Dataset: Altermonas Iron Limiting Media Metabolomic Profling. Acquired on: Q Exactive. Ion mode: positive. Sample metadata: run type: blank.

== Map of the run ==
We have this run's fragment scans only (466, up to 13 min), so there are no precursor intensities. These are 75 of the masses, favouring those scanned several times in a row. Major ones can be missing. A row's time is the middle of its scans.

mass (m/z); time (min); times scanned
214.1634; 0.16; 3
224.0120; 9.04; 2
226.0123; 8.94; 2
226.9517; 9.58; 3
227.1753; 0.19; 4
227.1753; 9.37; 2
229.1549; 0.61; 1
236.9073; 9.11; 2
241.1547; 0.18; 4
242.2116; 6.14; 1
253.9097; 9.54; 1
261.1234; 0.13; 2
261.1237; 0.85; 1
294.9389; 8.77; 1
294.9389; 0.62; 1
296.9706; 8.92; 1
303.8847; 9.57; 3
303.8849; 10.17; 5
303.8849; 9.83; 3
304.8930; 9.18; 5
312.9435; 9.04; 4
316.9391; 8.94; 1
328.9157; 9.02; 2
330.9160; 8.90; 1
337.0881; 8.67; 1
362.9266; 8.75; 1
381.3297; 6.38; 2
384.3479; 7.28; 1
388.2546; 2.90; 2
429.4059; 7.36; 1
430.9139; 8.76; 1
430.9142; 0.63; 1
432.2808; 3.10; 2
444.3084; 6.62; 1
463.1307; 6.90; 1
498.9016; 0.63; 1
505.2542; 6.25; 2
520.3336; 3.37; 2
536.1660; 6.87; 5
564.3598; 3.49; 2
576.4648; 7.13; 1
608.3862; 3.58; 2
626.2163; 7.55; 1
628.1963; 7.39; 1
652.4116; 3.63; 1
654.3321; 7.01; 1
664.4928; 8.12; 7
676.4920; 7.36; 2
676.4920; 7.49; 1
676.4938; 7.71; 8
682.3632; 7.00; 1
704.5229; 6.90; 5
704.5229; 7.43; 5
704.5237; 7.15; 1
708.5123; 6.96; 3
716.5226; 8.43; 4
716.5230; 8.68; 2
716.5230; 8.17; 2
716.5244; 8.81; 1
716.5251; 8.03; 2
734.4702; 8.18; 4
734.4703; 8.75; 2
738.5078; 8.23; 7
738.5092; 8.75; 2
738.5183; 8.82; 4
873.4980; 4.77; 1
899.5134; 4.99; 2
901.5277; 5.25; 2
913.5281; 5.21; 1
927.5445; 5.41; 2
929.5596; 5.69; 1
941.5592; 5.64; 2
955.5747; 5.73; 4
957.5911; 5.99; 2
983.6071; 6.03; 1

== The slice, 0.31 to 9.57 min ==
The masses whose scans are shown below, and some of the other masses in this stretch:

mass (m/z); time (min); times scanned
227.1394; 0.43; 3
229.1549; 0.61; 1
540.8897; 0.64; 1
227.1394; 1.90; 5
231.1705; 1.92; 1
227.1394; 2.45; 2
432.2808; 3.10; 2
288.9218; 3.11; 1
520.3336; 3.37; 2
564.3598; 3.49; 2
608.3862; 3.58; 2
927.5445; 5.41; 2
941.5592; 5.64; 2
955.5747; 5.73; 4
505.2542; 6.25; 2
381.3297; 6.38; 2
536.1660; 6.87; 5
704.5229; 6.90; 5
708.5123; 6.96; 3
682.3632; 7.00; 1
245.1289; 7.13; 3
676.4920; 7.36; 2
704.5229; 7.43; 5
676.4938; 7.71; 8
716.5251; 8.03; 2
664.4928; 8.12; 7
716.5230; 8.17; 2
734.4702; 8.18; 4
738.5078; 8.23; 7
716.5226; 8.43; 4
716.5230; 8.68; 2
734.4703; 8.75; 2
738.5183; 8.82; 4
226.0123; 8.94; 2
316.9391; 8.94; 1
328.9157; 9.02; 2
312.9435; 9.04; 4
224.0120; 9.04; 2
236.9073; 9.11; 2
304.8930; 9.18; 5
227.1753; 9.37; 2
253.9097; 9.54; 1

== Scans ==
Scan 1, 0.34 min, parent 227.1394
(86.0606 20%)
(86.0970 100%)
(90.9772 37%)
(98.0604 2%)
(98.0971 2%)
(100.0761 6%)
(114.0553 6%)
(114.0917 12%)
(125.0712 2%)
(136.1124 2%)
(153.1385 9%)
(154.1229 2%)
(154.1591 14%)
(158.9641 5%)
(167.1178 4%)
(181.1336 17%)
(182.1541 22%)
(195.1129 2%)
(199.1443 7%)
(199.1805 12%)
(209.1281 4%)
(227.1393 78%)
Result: C11H19N2O3+; most likely C11H18N2O3 as [M+H]+. No structure assigned. (p = 0.84).
Structure candidates for C11H18N2O3 [M+H]+, most likely first:
0.15 cyclo(L-Leu-L-4-Hyp), CC(C)CC1NC(=O)C2CC(O)CN2C1=O
0.11 CC(C)CC1NC(=O)C2C(O)CCN2C1=O
0.06 CCC(C)C1NC(=O)C2CC(O)CN2C1=O
0.04 CCC(C)C1NC(=O)C2C(O)CCN2C1=O
0.03 CC(C)CC1N=C(O)C2CCC(O)N2C1=O
0.61 other
Peak assignments:
m/z 86.0606 C4H8NO+ (C7H11NO2 lost)
m/z 86.0970 C5H12N+ (C6H7NO3 lost)
m/z 100.0761 C5H10NO+ (C6H9NO2 lost)
m/z 114.0553 C5H8NO2+ (C6H11NO lost)
m/z 114.0917 C6H12NO+ (C5H7NO2 lost)
m/z 153.1385 C9H17N2+ (C2H2O3 lost)
m/z 181.1336 C10H17N2O+ (CH2O2 lost)
m/z 199.1443 C10H19N2O2+ (CO lost)
m/z 227.1393 C11H19N2O3+ (precursor)

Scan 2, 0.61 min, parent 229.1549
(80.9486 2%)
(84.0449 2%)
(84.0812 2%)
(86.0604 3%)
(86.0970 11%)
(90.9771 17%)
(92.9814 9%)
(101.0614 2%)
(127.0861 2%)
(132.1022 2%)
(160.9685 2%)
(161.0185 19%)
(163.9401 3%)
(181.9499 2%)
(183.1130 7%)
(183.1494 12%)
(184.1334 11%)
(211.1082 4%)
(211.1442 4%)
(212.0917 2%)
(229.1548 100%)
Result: Best ion formula, uncertain: C11H21N2O3+.

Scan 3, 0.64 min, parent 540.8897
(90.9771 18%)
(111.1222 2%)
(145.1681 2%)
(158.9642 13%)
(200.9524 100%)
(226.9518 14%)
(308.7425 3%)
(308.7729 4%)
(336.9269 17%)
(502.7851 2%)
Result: Reads as inorganic or metal-containing ion. (p = 0.80)

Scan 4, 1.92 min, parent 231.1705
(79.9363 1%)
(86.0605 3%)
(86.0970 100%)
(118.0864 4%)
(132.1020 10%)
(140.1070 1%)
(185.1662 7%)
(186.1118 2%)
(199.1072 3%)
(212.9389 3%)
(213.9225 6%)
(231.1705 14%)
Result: Tentatively H-Ile-Val-OH, CCC(C)C(N)C(=O)NC(C(=O)O)C(C)C or a related isomer (C11H22N2O3, [M+H]+). (p = 0.55). Likely class: Carboxylic acids and derivatives.
Structure candidates for C11H22N2O3 [M+H]+, most likely first:
0.25 H-Ile-Val-OH, CCC(C)C(N)C(=O)NC(C(=O)O)C(C)C
0.06 Leucylvaline, CC(C)CC(N)C(=O)NC(C(=O)O)C(C)C
0.69 other
Peak assignments:
m/z 86.0970 C5H12N+ (C6H11NO3 lost)
m/z 132.1020 C6H14NO2+ (C5H9NO lost)
m/z 185.1662 C10H21N2O+ (CH2O2 lost)
m/z 231.1705 C11H23N2O3+ (precursor)

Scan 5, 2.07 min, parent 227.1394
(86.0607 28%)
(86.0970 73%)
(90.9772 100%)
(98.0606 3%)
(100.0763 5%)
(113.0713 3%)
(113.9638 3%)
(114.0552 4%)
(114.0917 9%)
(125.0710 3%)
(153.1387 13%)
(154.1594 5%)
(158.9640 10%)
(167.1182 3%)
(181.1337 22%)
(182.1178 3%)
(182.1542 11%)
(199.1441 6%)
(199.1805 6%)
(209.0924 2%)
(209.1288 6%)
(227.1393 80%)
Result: C11H19N2O3+; most likely C11H18N2O3 as [M+H]+. No structure assigned. (p = 0.93).
Structure candidates for C11H18N2O3 [M+H]+, most likely first:
0.09 cyclo(L-Leu-L-4-Hyp), CC(C)CC1NC(=O)C2CC(O)CN2C1=O
0.08 CCC(C)C1NC(=O)C2CC(O)CN2C1=O
0.07 CC(C)CC1NC(=O)C2C(O)CCN2C1=O
0.03 CC(C)CC1N=C(O)C2CCC(O)N2C1=O
0.73 other
Peak assignments:
m/z 86.0607 C4H8NO+ (C7H11NO2 lost)
m/z 86.0970 C5H12N+ (C6H7NO3 lost)
m/z 100.0763 C5H10NO+ (C6H9NO2 lost)
m/z 114.0552 C5H8NO2+ (C6H11NO lost)
m/z 114.0917 C6H12NO+ (C5H7NO2 lost)
m/z 153.1387 C9H17N2+ (C2H2O3 lost)
m/z 181.1337 C10H17N2O+ (CH2O2 lost)
m/z 199.1441 C10H19N2O2+ (CO lost)
m/z 209.1288 C11H17N2O2+ (H2O lost)
m/z 227.1393 C11H19N2O3+ (precursor)

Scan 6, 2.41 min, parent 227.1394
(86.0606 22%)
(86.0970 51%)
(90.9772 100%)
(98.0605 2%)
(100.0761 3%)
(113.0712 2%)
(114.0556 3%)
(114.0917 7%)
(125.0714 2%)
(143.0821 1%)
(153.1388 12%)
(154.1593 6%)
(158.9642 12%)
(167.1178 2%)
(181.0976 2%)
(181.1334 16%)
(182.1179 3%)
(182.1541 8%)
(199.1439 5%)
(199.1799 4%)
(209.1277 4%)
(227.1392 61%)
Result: C11H19N2O3+; most likely C11H18N2O3 as [M+H]+. No structure assigned.

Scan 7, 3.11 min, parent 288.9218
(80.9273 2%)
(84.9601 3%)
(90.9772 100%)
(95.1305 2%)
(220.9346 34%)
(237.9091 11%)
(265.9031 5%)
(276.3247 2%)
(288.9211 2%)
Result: Reads as inorganic or metal-containing ion. (p = 0.80)

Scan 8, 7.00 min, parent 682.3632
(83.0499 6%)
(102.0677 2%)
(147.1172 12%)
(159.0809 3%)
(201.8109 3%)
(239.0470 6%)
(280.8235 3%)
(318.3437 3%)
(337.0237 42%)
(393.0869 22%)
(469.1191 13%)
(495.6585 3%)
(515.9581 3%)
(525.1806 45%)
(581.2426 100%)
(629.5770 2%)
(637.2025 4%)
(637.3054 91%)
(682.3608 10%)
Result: Losses from the precursor: C2H7N to 637.3054. Fragments with one fitting formula: 147.1172 C11H15+, 83.0499 C5H7O+. Ranked ion formulas (unconfirmed): C35H56NO10S+, score 0.43.

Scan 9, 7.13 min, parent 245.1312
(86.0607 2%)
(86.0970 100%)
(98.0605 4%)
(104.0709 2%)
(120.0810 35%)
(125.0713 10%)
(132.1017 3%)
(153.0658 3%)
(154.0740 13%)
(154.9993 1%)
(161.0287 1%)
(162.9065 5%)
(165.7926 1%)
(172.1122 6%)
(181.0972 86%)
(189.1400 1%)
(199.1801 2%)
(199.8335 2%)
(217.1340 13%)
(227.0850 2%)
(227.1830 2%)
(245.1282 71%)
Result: Fragments with one fitting formula: 125.0713 C6H9N2O+, 86.0970 C5H12N+. Ranked ion formulas (unconfirmed): C11H21N2O2S+, score 0.27.

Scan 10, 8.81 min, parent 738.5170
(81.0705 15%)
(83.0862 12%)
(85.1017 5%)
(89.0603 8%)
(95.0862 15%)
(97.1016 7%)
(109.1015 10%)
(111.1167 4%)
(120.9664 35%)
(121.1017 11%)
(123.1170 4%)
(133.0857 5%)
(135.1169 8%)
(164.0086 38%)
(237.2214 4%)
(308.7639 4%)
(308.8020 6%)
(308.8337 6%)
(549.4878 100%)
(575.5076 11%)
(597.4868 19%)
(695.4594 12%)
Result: Fragments with one fitting formula: 135.1169 C10H15+, 121.1017 C9H13+, 109.1015 C8H13+, 97.1016 C7H13+, 95.0862 C7H11+, 89.0603 C4H9O2+, 83.0862 C6H11+, 81.0705 C6H9+.

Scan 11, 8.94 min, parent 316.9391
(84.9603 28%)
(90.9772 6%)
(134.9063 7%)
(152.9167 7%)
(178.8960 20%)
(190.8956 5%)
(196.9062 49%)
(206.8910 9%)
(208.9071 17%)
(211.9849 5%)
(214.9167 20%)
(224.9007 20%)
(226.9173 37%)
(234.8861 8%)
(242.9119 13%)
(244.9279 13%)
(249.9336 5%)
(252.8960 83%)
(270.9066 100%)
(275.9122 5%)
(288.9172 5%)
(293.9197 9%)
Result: Reads as inorganic or metal-containing ion. (p = 0.80)

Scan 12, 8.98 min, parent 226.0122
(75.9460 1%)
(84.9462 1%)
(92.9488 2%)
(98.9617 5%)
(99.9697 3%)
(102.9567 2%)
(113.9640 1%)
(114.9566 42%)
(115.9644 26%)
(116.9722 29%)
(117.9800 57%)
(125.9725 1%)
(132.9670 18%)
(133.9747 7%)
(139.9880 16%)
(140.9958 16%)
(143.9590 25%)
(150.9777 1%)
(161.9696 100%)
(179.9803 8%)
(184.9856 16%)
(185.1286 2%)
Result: Reads as inorganic or metal-containing ion. (p = 0.80)

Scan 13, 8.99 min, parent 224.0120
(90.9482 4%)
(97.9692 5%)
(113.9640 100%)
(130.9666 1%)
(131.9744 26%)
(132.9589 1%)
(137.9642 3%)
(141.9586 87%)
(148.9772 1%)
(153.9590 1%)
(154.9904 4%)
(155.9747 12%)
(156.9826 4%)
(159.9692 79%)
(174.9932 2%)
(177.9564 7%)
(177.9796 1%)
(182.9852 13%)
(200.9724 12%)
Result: Reads as inorganic or metal-containing ion. (p = 0.80)

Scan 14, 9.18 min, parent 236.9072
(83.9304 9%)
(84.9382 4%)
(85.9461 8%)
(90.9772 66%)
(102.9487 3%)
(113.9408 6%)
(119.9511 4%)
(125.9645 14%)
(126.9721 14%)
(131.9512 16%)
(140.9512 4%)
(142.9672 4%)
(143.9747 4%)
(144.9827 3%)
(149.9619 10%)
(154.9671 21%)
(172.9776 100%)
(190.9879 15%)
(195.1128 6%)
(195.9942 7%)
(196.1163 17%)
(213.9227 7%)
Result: Reads as inorganic or metal-containing ion. (p = 0.80)

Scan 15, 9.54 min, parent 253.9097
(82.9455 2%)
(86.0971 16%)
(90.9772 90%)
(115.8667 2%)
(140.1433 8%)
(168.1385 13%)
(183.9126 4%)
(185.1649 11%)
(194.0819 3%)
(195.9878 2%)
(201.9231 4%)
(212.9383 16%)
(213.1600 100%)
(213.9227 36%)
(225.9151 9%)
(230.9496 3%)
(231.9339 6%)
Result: Reads as inorganic or metal-containing ion. (p = 0.80)

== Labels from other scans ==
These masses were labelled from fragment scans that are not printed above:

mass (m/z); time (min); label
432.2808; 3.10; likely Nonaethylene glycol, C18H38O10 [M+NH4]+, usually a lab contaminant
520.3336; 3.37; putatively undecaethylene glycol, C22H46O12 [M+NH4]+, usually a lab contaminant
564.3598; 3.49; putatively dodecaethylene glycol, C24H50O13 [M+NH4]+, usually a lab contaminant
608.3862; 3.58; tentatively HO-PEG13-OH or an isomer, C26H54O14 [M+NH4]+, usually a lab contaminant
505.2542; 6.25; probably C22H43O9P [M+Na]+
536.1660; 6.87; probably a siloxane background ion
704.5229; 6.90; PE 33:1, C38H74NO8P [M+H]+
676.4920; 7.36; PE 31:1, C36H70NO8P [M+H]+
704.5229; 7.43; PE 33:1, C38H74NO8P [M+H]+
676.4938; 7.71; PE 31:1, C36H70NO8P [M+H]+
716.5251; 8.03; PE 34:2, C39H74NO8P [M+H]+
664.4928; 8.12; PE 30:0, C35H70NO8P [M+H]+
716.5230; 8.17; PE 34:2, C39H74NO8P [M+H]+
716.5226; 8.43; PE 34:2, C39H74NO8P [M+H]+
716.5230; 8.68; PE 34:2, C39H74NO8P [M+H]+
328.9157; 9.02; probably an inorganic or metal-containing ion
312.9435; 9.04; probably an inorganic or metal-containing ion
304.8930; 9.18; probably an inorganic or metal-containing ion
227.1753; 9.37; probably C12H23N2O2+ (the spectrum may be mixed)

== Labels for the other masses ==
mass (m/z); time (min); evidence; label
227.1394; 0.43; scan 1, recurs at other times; probably C11H18N2O3 [M+H]+ (perhaps background, or a peak's tail)
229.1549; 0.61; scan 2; tentatively C11H21N2O3+
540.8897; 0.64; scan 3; probably an inorganic or metal-containing ion
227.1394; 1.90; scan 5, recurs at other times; probably C11H18N2O3 [M+H]+ (perhaps background, or a peak's tail)
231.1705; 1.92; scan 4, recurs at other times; tentatively H-Ile-Val-OH or an isomer, C11H22N2O3 [M+H]+ (perhaps background, or a peak's tail)
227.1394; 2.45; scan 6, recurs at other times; probably C11H18N2O3 [M+H]+ (perhaps background, or a peak's tail)
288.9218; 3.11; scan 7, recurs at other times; probably an inorganic or metal-containing ion (perhaps background, or a peak's tail)
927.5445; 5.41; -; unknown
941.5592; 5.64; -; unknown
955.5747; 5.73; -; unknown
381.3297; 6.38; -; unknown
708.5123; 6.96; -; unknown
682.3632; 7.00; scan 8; unknown
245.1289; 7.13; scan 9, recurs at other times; unknown (perhaps background, or a peak's tail)
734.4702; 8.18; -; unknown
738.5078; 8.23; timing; probably [M+Na]+ of the molecule that gives 716.5230 (PE 34:2)
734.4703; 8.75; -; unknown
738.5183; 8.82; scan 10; unknown
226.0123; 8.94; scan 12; probably an inorganic or metal-containing ion
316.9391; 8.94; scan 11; probably an inorganic or metal-containing ion
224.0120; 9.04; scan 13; probably an inorganic or metal-containing ion
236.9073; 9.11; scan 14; probably an inorganic or metal-containing ion
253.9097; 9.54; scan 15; probably an inorganic or metal-containing ion

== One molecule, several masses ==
- At 8.17 min, 2 masses probably come from one molecule, PE 34:2 (C39H74NO8P): 716.5230 [M+H]+ and 738.5078 [M+Na]+.